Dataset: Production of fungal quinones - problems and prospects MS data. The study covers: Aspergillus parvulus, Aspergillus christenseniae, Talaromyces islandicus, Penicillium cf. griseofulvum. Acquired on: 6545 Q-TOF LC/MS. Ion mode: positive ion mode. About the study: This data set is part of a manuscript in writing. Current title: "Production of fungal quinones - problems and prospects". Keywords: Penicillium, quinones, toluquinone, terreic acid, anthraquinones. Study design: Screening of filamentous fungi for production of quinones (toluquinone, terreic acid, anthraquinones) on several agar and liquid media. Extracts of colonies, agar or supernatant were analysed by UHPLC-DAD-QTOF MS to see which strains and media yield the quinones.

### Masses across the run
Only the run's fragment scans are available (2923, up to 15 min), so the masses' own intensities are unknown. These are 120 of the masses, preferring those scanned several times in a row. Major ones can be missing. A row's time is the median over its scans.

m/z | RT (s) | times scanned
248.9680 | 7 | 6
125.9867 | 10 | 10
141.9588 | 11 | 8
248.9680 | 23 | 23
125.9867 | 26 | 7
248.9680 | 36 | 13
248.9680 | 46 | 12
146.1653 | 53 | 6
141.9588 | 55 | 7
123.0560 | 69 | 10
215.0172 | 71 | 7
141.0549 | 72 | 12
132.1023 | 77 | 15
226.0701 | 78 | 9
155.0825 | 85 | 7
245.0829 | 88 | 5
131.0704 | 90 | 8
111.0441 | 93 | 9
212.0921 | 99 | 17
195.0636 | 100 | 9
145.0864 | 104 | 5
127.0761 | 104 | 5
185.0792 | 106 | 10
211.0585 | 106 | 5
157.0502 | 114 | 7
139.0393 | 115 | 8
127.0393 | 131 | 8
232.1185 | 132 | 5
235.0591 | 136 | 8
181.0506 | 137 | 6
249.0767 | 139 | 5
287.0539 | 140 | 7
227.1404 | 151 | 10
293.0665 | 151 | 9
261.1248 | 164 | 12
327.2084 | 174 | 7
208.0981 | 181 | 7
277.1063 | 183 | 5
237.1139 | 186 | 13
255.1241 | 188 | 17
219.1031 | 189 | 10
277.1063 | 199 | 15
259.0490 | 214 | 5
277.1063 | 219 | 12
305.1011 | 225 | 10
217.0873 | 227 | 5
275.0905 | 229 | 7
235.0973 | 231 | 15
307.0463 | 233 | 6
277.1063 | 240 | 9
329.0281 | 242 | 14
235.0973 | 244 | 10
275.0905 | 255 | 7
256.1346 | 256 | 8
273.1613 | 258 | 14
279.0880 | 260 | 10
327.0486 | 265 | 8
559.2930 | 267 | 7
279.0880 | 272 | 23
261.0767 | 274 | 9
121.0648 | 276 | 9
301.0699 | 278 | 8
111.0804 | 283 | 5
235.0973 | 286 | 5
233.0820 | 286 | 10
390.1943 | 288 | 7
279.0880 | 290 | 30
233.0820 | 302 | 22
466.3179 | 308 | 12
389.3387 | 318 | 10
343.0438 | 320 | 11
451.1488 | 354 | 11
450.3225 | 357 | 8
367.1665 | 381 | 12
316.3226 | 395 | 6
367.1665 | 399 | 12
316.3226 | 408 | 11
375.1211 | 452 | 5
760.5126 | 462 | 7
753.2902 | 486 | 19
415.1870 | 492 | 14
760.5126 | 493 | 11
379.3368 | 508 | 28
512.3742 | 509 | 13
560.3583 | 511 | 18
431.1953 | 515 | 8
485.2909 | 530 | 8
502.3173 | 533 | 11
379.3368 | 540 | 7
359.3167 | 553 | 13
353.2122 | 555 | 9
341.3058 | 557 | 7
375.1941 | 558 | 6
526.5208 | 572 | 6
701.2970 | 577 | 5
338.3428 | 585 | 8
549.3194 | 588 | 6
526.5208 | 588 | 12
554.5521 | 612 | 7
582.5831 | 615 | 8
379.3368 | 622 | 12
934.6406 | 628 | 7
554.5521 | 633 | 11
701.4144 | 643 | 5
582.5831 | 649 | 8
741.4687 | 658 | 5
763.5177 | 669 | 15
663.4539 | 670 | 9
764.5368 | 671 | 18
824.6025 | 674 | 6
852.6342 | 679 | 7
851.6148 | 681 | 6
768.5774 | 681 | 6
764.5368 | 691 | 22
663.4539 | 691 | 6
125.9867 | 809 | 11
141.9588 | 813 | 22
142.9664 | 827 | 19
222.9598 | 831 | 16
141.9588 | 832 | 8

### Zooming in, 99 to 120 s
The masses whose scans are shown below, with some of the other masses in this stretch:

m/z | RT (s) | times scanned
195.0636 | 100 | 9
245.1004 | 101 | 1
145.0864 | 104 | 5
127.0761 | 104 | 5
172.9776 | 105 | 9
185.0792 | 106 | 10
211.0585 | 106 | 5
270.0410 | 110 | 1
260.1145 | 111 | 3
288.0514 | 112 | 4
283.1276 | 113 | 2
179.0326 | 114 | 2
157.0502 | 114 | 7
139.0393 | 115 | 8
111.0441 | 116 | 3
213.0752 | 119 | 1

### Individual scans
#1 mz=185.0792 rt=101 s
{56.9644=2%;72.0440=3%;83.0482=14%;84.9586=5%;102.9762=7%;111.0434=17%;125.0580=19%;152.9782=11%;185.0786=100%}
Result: Neutral losses: C2H4O2 to 125.0580.

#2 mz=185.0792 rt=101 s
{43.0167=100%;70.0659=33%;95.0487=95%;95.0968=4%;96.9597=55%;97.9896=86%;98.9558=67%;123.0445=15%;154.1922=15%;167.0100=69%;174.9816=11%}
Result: Low-mass fragments fit 43.0167 C2H3O+.

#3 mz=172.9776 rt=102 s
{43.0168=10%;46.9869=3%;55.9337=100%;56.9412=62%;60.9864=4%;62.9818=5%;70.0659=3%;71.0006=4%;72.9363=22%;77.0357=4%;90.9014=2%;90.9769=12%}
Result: Likely inorganic or metal-containing ion. Estimated probability 0.80.

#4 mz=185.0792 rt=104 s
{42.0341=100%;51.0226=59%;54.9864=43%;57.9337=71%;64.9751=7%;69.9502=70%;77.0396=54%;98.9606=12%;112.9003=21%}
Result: Low-mass fragments fit 51.0226 C4H3+, 42.0341 C2H4N+.

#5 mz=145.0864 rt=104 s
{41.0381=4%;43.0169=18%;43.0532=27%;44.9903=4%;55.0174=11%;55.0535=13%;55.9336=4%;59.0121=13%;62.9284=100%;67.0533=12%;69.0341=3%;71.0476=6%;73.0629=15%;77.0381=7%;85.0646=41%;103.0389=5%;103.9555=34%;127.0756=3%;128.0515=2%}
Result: Ion C7H13O3+, likely [M+H]+ of C7H12O3; structure open. Some main peaks are unassigned, so the spectrum may be mixed.

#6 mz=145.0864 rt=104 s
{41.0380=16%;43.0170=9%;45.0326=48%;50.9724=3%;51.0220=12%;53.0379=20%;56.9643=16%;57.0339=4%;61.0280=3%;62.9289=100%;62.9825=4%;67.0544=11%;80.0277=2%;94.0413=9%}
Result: Ion C7H13O3+, likely [M+H]+ of C7H12O3; structure open. Some main peaks are unassigned, so the spectrum may be mixed.

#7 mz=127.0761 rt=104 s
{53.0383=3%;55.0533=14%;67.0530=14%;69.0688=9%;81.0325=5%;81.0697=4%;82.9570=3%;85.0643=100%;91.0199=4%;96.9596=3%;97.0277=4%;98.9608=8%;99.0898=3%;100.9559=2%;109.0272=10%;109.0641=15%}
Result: Elutes with scan 5, and the two masses fit one molecule, C7H12O3, as [M+H]+ there and [M+H-H2O]+ here. The ion is then C7H11O2+.
Assigned peaks: 55.0533 C4H7+; 67.0530 C5H7+; 69.0688 C5H9+; 81.0325 C5H5O+; 85.0643 C5H9O+; 109.0641 C7H9O+

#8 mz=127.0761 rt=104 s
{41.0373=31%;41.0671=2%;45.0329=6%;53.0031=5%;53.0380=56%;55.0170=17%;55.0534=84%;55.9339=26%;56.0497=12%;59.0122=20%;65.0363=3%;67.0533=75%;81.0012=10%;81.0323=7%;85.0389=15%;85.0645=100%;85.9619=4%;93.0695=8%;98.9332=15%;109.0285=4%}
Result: Comes out with scan 5, and the two masses fit one molecule, C7H12O3, as [M+H]+ there and [M+H-H2O]+ here. That would make the ion C7H11O2+.
Assigned peaks: 45.0329 C2H5O+; 53.0380 C4H5+; 55.0170 C3H3O+; 55.0534 C4H7+; 59.0122 C2H3O2+; 67.0533 C5H7+; 81.0323 C5H5O+; 85.0645 C5H9O+

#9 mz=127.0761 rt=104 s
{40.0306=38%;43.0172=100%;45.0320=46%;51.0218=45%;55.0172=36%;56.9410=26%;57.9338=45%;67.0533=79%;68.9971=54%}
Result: Comes out with scan 5, and the two masses fit one molecule, C7H12O3, as [M+H]+ there and [M+H-H2O]+ here. The ion is then C7H11O2+.
Ranked candidates for C7H10O2 [M+H]+: 26% 3-methoxycyclohex-2-en-1-one, COC1=CC(=O)CCC1; 5% 4-methoxycyclohex-3-en-1-one, COC1=CCC(=O)CC1; 5% 3-methoxy-4-methylcyclopent-2-en-1-one, COC1=CC(=O)CC1C; 4% 3-methoxy-2-methylcyclopent-2-en-1-one, COC1=C(C)C(=O)CC1; 4% Methyl sorbate, CC=CC=CC(=O)OC; 56% not listed
Assigned peaks: 43.0172 C2H3O+; 51.0218 C4H3+; 55.0172 C3H3O+; 67.0533 C5H7+; 68.9971 C3HO2+

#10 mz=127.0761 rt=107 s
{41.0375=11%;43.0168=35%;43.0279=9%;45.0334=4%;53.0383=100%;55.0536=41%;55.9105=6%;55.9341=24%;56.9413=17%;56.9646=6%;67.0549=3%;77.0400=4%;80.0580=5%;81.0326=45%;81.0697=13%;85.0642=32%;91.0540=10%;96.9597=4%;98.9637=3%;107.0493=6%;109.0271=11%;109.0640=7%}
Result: Comes out with scan 5, and together they fit one molecule, C7H12O3, as [M+H]+ there and [M+H-H2O]+ here. The ion is then C7H11O2+.
Ranked candidates for C7H10O2 [M+H]+: 46% 2-(Ethoxymethyl)furan, CCOCc1ccco1; 3% 2-oxohept-6-enal, C=CCCCC(=O)C=O; 51% not listed
Assigned peaks: 41.0375 C3H5+; 43.0168 C2H3O+; 53.0383 C4H5+; 55.0536 C4H7+; 81.0326 C5H5O+; 81.0697 C6H9+; 85.0642 C5H9O+; 91.0540 C7H7+; 109.0640 C7H9O+

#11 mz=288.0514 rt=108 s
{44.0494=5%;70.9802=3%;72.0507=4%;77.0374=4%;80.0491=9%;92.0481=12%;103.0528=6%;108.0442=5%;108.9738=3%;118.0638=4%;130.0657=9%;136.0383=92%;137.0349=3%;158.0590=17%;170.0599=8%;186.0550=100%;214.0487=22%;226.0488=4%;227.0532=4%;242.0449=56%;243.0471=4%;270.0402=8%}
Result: Ion C14H10NO6+, likely [M+H]+ of C14H9NO6; structure open. Estimated probability 0.96.
Ranked candidates for C14H9NO6 [M+H]+: 46% Cc1cc2oc3cc(O)c(O)c(C(=O)O)c3c(=O)c2cn1; 54% not listed
Assigned peaks: 92.0481 C6H6N+; 103.0528 C8H7+; 108.0442 C6H6NO+; 136.0383 C7H6NO2+; 158.0590 C10H8NO+; 170.0599 C11H8NO+; 186.0550 C11H8NO2+; 214.0487 C12H8NO3+; 242.0449 C13H8NO4+; 270.0402 C14H8NO5+

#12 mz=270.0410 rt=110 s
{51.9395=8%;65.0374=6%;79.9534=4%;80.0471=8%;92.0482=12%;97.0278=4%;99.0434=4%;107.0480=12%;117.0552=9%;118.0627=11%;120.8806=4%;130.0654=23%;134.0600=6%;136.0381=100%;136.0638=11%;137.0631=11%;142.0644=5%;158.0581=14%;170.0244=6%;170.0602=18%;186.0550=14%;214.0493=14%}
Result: Elutes with scan 11, and the two masses fit one molecule, C14H9NO6, as [M+H]+ there and [M+H-H2O]+ here. So this ion is probably C14H8NO5+.

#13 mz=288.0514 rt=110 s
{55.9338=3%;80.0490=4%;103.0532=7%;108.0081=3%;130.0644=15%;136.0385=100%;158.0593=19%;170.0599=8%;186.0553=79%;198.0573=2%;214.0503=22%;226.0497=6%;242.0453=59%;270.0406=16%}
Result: Ion C14H10NO6+, likely [M+H]+ of C14H9NO6; structure open. Estimated probability 0.97. Class: Benzopyrans.
Ranked candidates for C14H9NO6 [M+H]+: 46% Cc1cc2oc3cc(O)c(O)c(C(=O)O)c3c(=O)c2cn1; 54% not listed
Assigned peaks: 103.0532 C8H7+; 136.0385 C7H6NO2+; 158.0593 C10H8NO+; 170.0599 C11H8NO+; 186.0553 C11H8NO2+; 214.0503 C12H8NO3+; 226.0497 C13H8NO3+; 242.0453 C13H8NO4+

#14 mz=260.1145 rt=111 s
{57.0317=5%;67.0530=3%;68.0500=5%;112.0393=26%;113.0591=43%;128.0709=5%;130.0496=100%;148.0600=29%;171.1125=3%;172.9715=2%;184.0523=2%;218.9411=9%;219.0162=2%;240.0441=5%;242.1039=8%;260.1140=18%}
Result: Ion C11H18NO6+, likely [M+H]+ of C11H17NO6; structure open. Estimated probability 0.80.
Assigned peaks: 68.0500 C4H6N+; 112.0393 C5H6NO2+; 113.0591 C6H9O2+; 128.0709 C6H10NO2+; 130.0496 C5H8NO3+; 148.0600 C5H10NO4+; 260.1140 C11H18NO6+ precursor

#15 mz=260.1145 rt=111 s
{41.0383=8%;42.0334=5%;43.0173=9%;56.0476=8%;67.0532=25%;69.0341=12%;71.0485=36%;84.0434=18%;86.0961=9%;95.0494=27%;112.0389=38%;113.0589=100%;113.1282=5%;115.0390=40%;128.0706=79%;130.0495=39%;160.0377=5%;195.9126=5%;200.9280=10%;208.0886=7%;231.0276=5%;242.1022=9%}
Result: Best ion formula, uncertain: C11H18NO6+. Estimated probability 0.73.
Assigned peaks: 41.0383 C3H5+; 42.0334 C2H4N+; 43.0173 C2H3O+; 67.0532 C5H7+; 69.0341 C4H5O+; 71.0485 C4H7O+; 84.0434 C4H6NO+; 86.0961 C5H12N+; 95.0494 C6H7O+; 112.0389 C5H6NO2+; 113.0589 C6H9O2+; 115.0390 C5H7O3+; 128.0706 C6H10NO2+; 130.0495 C5H8NO3+; 160.0377 C9H6NO2+; 242.1022 C11H16NO5+

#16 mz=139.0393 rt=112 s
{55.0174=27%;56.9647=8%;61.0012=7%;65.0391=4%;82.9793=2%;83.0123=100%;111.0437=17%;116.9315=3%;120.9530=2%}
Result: The ion is C7H7O3+. Estimated probability 0.99.
Assigned peaks: 55.0174 C3H3O+; 83.0123 C4H3O2+; 111.0437 C6H7O2+

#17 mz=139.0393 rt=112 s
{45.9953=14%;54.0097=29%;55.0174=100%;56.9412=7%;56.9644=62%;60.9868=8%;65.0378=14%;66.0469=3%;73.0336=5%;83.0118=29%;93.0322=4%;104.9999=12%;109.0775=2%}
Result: The ion is C7H7O3+. Estimated probability 1.00.
Ranked candidates for C7H6O3 [M+H]+: 12% C#CCOC(=O)C=CC=O (in silico); 88% not listed
Assigned peaks: 55.0174 C3H3O+; 65.0378 C5H5+; 83.0118 C4H3O2+

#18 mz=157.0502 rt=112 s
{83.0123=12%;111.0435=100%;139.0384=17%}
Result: Ion C7H9O4+, likely [M+H]+ of C7H8O4; structure open. Estimated probability 0.99.
Ranked candidates for C7H8O4 [M+H]+: 24% Deoxypatulinic acid, O=C(O)CC1=COCCC1=O; 7% 4,7-dioxohept-5-enoic acid, O=CC=CC(=O)CCC(=O)O; 69% not listed
Assigned peaks: 83.0123 C4H3O2+; 111.0435 C6H7O2+; 139.0384 C7H7O3+

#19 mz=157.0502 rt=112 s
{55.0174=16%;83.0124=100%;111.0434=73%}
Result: Ion C7H9O4+, likely [M+H]+ of C7H8O4; structure open. Estimated probability 0.96.
Ranked candidates for C7H8O4 [M+H]+: 8% Deoxypatulinic acid, O=C(O)CC1=COCCC1=O; 5% 4,7-dioxohept-5-enoic acid, O=CC=CC(=O)CCC(=O)O; 87% not listed
Assigned peaks: 55.0174 C3H3O+; 83.0124 C4H3O2+; 111.0434 C6H7O2+

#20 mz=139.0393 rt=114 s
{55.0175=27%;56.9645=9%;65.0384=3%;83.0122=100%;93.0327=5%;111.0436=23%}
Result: The ion is C7H7O3+. Estimated probability 0.99.
Assigned peaks: 55.0175 C3H3O+; 83.0122 C4H3O2+; 93.0327 C6H5O+; 111.0436 C6H7O2+

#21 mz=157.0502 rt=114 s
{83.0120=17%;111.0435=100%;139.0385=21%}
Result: Ion C7H9O4+, likely [M+H]+ of C7H8O4; structure open. Estimated probability 0.99.
Ranked candidates for C7H8O4 [M+H]+: 24% Deoxypatulinic acid, O=C(O)CC1=COCCC1=O; 7% 4,7-dioxohept-5-enoic acid, O=CC=CC(=O)CCC(=O)O; 69% not listed
Assigned peaks: 83.0120 C4H3O2+; 111.0435 C6H7O2+; 139.0385 C7H7O3+

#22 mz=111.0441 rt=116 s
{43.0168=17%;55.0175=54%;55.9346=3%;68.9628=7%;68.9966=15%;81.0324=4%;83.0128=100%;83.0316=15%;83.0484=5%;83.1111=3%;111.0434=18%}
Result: Best ion formula, uncertain: C6H7O2+. Estimated probability 0.50.
Assigned peaks: 43.0168 C2H3O+; 55.0175 C3H3O+; 68.9966 C3HO2+; 81.0324 C5H5O+; 83.0128 C4H3O2+; 83.0484 C5H7O+; 111.0434 C6H7O2+ precursor

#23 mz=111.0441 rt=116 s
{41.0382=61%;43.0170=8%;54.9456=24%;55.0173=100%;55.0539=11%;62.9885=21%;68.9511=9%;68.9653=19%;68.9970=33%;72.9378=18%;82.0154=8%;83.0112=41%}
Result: Ion C6H7O2+, likely [M+H]+ of C6H6O2; structure open. Estimated probability 0.81.
Ranked candidates for C6H6O2 [M+H]+: 9% 2-Acetylfuran, CC(=O)c1ccco1; 3% hexa-1,5-diene-1,4-dione, C=CC(=O)CC=C=O; 88% not listed
Assigned peaks: 41.0382 C3H5+; 43.0170 C2H3O+; 55.0173 C3H3O+; 55.0539 C4H7+; 68.9970 C3HO2+

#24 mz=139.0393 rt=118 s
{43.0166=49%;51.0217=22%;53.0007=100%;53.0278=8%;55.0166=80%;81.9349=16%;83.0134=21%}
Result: The ion is C7H7O3+. A better scan would help confirm this.

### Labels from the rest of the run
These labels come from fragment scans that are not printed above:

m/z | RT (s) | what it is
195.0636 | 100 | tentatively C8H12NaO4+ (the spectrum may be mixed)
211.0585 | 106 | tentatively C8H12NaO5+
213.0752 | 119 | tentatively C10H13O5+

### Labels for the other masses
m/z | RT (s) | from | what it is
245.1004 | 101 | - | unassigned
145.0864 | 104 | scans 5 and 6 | probably C7H12O3 [M+H]+ (the spectrum may be mixed)
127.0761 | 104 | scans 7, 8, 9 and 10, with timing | probably [M+H-H2O]+ of the molecule that gives 145.0864 (C7H12O3)
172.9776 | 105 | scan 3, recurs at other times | probably an inorganic or metal-containing ion (perhaps background, or a peak's tail)
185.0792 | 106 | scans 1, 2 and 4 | unassigned
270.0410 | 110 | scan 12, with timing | probably [M+H-H2O]+ of the molecule that gives 288.0514 (C14H9NO6)
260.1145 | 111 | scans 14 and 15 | probably C11H17NO6 [M+H]+
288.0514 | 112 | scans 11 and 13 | probably C14H9NO6 [M+H]+
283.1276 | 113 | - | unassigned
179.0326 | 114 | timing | probably [M+Na]+ of the molecule that gives 157.0502 (C7H8O4)
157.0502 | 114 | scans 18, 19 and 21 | probably C7H8O4 [M+H]+
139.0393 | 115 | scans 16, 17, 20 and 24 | C7H7O3+
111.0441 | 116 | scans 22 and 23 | probably C6H6O2 [M+H]+

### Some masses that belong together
- At 104 s, 2 masses probably come from one molecule, C7H12O3: 145.0864 [M+H]+ and 127.0761 [M+H-H2O]+.
- At 112 s, 2 masses probably come from one molecule, C14H9NO6: 288.0514 [M+H]+ and 270.0410 [M+H-H2O]+.
- At 114 s, 2 masses probably come from one molecule, C7H8O4: 157.0502 [M+H]+ and 179.0326 [M+Na]+.